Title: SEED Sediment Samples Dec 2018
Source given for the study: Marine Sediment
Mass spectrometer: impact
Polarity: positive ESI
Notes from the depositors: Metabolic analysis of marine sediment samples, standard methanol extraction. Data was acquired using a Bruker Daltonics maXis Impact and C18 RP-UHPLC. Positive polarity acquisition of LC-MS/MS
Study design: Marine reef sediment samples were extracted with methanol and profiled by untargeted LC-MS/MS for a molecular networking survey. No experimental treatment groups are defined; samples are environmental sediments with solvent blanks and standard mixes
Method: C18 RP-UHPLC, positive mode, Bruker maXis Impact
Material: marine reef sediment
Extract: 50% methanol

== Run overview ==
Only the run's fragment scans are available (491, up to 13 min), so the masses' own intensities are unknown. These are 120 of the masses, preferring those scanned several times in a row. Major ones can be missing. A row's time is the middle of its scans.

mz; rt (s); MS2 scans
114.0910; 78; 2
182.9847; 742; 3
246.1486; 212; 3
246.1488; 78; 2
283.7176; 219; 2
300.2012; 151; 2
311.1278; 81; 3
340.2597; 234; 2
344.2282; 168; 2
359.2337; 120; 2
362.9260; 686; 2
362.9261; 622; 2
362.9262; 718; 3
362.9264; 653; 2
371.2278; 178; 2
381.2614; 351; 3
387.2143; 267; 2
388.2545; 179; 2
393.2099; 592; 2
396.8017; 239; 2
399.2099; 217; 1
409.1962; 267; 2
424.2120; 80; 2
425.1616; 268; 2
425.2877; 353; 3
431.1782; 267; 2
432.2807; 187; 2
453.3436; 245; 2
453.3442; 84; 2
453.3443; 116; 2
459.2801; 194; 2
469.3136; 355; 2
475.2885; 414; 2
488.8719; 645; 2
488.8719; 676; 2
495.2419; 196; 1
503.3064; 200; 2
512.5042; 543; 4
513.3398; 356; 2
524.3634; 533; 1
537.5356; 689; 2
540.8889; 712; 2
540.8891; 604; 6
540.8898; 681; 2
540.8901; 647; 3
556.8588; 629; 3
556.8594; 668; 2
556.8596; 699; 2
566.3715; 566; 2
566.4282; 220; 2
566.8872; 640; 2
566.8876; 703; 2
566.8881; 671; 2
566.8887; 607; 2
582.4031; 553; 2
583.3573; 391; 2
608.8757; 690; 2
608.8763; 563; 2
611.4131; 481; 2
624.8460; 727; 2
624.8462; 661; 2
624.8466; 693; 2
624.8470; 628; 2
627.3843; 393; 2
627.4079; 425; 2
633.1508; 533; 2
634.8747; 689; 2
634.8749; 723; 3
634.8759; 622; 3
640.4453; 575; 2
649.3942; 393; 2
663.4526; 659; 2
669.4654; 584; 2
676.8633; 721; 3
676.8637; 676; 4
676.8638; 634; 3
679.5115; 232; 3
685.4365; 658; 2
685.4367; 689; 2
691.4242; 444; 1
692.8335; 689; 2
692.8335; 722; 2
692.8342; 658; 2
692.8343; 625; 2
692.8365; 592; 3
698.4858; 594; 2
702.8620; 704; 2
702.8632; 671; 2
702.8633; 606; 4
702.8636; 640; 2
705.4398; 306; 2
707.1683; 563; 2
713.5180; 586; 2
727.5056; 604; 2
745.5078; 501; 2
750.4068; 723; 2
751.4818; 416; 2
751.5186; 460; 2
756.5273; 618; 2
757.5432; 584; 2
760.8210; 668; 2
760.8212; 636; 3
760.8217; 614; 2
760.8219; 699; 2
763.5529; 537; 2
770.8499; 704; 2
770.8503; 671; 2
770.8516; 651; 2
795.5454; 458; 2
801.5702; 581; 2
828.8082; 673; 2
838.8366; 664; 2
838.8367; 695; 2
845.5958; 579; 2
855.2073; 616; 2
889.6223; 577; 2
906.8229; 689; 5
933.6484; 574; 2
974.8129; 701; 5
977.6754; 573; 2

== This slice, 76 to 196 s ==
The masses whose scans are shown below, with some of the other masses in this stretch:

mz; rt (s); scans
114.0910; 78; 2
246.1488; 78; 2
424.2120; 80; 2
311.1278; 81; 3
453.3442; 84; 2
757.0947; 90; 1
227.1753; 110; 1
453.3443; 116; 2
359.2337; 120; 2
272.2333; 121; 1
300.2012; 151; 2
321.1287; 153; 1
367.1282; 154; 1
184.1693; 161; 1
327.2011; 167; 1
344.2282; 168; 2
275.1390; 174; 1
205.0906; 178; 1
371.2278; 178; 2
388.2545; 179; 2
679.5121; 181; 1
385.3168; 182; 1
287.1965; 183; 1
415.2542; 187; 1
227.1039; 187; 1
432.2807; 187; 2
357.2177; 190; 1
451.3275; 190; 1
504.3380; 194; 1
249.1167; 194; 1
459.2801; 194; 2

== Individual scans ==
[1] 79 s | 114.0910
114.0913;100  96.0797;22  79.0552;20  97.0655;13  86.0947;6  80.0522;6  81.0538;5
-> Composition C6H12NO+; not identified further. This scan alone may not settle the call.

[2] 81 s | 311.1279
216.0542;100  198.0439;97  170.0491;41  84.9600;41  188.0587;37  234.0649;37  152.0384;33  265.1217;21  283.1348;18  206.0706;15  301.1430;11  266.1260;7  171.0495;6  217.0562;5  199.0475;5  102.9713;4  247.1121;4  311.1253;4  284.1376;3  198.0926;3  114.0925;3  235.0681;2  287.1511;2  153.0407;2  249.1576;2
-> Probably not a sample metabolite as such: calcium adduct ion, CaC13H23N2O4+. Confidence 0.59.

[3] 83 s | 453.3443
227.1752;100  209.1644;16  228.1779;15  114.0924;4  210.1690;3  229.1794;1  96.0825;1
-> Ion formula probably C24H45N4O4+. Confidence 0.74.
Peak assignments: m/z 209.1644 C12H21N2O+ | m/z 227.1752 C12H23N2O2+

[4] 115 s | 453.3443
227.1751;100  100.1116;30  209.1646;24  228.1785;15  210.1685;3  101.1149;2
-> Composition C24H45N4O4+; not identified further. Confidence 0.91.
Peak assignments: m/z 100.1116 C6H14N+ | m/z 209.1646 C12H21N2O+ | m/z 227.1751 C12H23N2O2+

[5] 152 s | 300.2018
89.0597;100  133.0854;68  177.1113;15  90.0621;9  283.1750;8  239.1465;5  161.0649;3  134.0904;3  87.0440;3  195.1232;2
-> Level 3: C12H26O7 | [M+NH4]+ | Hexaethylene glycol or isomer | OCCOCCOCCOCCOCCOCCO. Class: Organic oxygen compounds > Organooxygen compounds.
Peak assignments: m/z 87.0440 C4H7O2+ | m/z 89.0597 C4H9O2+ | m/z 133.0854 C6H13O3+ | m/z 283.1750 C12H27O7+ (loss of NH3)

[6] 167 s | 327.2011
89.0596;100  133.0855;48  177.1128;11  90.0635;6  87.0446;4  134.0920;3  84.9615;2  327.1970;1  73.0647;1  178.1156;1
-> heptaethylene glycol, OCCOCCOCCOCCOCCOCCOCCO; C14H30O8, [M+H]+. No standard was run. Confidence 0.99. Likely class: Organooxygen compounds.
Peak assignments: m/z 89.0596 C4H9O2+ (*CCOCCO) | m/z 133.0855 C6H13O3+ (*CCOCCOCCO) | m/z 177.1128 C8H17O4+ (*CCOCCOCCOCCO)
Structure candidates for C14H30O8 [M+H]+, most likely first: heptaethylene glycol, OCCOCCOCCOCCOCCOCCOCCO: 0.99 | other: 0.01

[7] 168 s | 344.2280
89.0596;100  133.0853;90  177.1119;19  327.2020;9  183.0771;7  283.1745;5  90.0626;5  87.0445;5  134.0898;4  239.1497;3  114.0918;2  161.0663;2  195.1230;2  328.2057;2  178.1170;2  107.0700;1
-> Appears at about the same time as scan 6, and together they fit one molecule, C14H30O8, as [M+H]+ there and [M+NH4]+ here. Formula C14H30O8, ion [M+NH4]+. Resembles heptaethylene glycol (OCCOCCOCCOCCOCCOCCOCCO) but not peak for peak; possibly an isomer. Class: Organic oxygen compounds / Organooxygen compounds.
Peak assignments: m/z 87.0445 C4H7O2+ | m/z 89.0596 C4H9O2+ | m/z 133.0853 C6H13O3+ | m/z 195.1230 C8H19O5+

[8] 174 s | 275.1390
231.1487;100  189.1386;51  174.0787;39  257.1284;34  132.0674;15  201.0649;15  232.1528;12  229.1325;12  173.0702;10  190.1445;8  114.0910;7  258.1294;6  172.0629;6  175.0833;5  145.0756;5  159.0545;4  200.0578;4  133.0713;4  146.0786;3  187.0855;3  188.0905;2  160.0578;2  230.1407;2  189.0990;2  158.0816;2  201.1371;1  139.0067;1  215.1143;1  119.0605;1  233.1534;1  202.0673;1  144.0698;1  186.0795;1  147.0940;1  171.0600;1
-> C15H19N2O3+; most likely C15H18N2O3 as [M+H]+. No structure assigned. Confidence 0.85.
Peak assignments: m/z 114.0910 C6H12NO+ | m/z 132.0674 C8H8N2+• | m/z 145.0756 C9H9N2+ | m/z 159.0545 C9H7N2O+ | m/z 173.0702 C10H9N2O+ | m/z 174.0787 C10H10N2O+• | m/z 189.1386 C12H17N2+ (loss of C3H2O3) | m/z 201.0649 C11H9N2O2+ (loss of C4H10O) | m/z 229.1325 C14H17N2O+ (loss of CH2O2) | m/z 231.1487 C14H19N2O+ (loss of CO2) | m/z 257.1284 C15H17N2O2+ (loss of H2O)

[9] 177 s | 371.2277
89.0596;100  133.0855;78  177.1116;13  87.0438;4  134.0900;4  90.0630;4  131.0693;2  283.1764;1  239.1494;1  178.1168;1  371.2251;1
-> Composition C16H35O9+; not identified further. Confidence 0.99. Likely class: Organooxygen compounds.
Peak assignments: m/z 87.0438 C4H7O2+ | m/z 89.0596 C4H9O2+ | m/z 133.0855 C6H13O3+ | m/z 177.1116 C8H17O4+ | m/z 371.2251 C16H35O9+ precursor

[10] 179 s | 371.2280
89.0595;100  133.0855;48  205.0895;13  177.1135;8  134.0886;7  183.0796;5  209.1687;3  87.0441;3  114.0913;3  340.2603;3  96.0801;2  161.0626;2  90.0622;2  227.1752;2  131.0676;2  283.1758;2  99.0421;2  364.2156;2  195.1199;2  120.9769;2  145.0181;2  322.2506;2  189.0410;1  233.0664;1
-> Tentatively Octaethylene glycol, OCCOCCOCCOCCOCCOCCOCCOCCO or a related isomer (C16H34O9, [M+H]+). This ion alone may not settle the call. Confidence 0.51.
Peak assignments: m/z 89.0595 C4H9O2+ | m/z 133.0855 C6H13O3+ | m/z 183.0796 C13H11O+

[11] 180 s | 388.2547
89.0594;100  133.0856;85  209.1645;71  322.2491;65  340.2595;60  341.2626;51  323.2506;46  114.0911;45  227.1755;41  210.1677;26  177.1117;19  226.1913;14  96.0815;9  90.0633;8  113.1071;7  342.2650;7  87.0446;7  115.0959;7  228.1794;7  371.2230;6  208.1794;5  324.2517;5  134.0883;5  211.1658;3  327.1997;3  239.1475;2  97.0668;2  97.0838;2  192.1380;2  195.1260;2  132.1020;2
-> Comes out with scan 10, and together they fit one molecule, C16H34O9, as [M+H]+ there and [M+NH4]+ here. So this ion is probably C16H38NO9+.

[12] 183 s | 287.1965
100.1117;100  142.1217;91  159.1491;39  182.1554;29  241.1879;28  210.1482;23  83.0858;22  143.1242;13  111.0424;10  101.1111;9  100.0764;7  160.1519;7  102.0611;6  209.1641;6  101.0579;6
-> C14H27N2O4+; most likely C14H26N2O4 as [M+H]+. No structure assigned. Confidence 1.00. Likely class: Fatty Acyls.
Peak assignments: m/z 83.0858 C6H11+ | m/z 100.0764 C5H10NO+ | m/z 100.1117 C6H14N+ | m/z 142.1217 C8H16NO+ | m/z 159.1491 C8H19N2O+ | m/z 209.1641 C12H21N2O+ (loss of C2H6O3) | m/z 210.1482 C12H20NO2+ (loss of C2H7NO2)
Structure candidates for C14H26N2O4 [M+H]+, most likely first: CC(=O)NCCCCCCNC(=O)CCCCC(=O)O (in silico): 0.23 | other: 0.77

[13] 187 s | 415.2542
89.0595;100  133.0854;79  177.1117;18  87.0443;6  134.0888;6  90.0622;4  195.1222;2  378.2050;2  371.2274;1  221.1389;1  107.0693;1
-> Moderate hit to Nonaethylene glycol, OCCOCCOCCOCCOCCOCCOCCOCCOCCO; C18H38O10 as [M+H]+. The formula is firmer than the structure. (Organooxygen compounds).
Peak assignments: m/z 87.0443 C4H7O2+ | m/z 89.0595 C4H9O2+ | m/z 107.0693 C4H11O3+ | m/z 133.0854 C6H13O3+ | m/z 177.1117 C8H17O4+ | m/z 195.1222 C8H19O5+ | m/z 221.1389 C10H21O5+ | m/z 371.2274 C16H35O9+ (loss of C2H4O)

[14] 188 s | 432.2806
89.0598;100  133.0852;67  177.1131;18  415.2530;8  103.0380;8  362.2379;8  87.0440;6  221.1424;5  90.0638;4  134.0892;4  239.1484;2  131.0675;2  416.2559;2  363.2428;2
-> Elutes with scan 13, and together they fit one molecule, C18H38O10, as [M+H]+ there and [M+NH4]+ here. [M+NH4]+ of C18H38O10, probably Nonaethylene glycol, OCCOCCOCCOCCOCCOCCOCCOCCOCCO. Confidence 0.87. Likely class: Organooxygen compounds.
Peak assignments: m/z 87.0440 C4H7O2+ | m/z 89.0598 C4H9O2+ (*CCOCCO) | m/z 103.0380 C4H7O3+ | m/z 133.0852 C6H13O3+ (*CCOCCOCCO) | m/z 415.2530 C18H39O10+ (loss of NH3)
Structure candidates for C18H38O10 [M+NH4]+, most likely first: Nonaethylene glycol, OCCOCCOCCOCCOCCOCCOCCOCCOCCO: 0.87 | other: 0.13

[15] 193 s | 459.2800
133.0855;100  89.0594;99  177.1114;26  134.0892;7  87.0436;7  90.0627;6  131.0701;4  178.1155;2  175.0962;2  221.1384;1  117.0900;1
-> Formula C20H42O11, ion [M+H]+. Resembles decaethylene glycol (OCCOCCOCCOCCOCCOCCOCCOCCOCCOCCO) but not peak for peak; possibly an isomer. (Organic oxygen compounds / Organooxygen compounds).
Peak assignments: m/z 87.0436 C4H7O2+ | m/z 89.0594 C4H9O2+ | m/z 117.0900 C6H13O2+ | m/z 131.0701 C6H11O3+ | m/z 133.0855 C6H13O3+ | m/z 175.0962 C8H15O4+ | m/z 177.1114 C8H17O4+ | m/z 221.1384 C10H21O5+

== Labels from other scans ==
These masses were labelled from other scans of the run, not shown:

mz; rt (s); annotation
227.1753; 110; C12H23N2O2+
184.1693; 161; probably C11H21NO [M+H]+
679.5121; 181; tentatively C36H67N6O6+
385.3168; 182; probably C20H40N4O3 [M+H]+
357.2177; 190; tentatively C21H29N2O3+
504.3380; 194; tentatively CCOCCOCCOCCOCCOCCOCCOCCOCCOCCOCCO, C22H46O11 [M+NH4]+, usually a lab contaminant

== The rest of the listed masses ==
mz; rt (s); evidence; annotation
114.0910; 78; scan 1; probably C6H12NO+
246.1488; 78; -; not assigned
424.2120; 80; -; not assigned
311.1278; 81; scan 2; probably a calcium adduct ion
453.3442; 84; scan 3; tentatively C24H45N4O4+
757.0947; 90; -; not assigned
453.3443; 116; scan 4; C24H45N4O4+
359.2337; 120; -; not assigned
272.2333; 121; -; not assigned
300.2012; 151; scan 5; tentatively Hexaethylene glycol or an isomer, C12H26O7 [M+NH4]+, usually a lab contaminant
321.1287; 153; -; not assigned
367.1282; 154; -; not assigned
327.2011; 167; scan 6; heptaethylene glycol, C14H30O8 [M+H]+, usually a lab contaminant
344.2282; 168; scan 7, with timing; probably [M+NH4]+ of the molecule that gives 327.2011 (heptaethylene glycol), usually a lab contaminant
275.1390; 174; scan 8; probably C15H18N2O3 [M+H]+
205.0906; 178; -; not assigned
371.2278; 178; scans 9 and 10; tentatively Octaethylene glycol or an isomer, C16H34O9 [M+H]+, usually a lab contaminant
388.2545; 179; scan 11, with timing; probably [M+NH4]+ of the molecule that gives 371.2278 (tentatively Octaethylene glycol or an isomer), usually a lab contaminant
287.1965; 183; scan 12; probably C14H26N2O4 [M+H]+
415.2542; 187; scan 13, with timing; probably [M+H]+ of the molecule that gives 432.2807 (likely Nonaethylene glycol), usually a lab contaminant
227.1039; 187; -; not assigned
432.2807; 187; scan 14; likely Nonaethylene glycol, C18H38O10 [M+NH4]+, usually a lab contaminant
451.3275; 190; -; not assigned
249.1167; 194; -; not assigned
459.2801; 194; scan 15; tentatively decaethylene glycol or an isomer, C20H42O11 [M+H]+, usually a lab contaminant

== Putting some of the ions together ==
- At 167 s, 2 masses probably come from one molecule, heptaethylene glycol (C14H30O8), usually a lab contaminant: 327.2011 [M+H]+ and 344.2282 [M+NH4]+.
- At 178 s, 2 masses probably come from one molecule, tentatively Octaethylene glycol or an isomer (C16H34O9), usually a lab contaminant: 371.2278 [M+H]+ and 388.2545 [M+NH4]+.
- At 187 s, 2 masses probably come from one molecule, likely Nonaethylene glycol (C18H38O10), usually a lab contaminant: 432.2807 [M+NH4]+ and 415.2542 [M+H]+.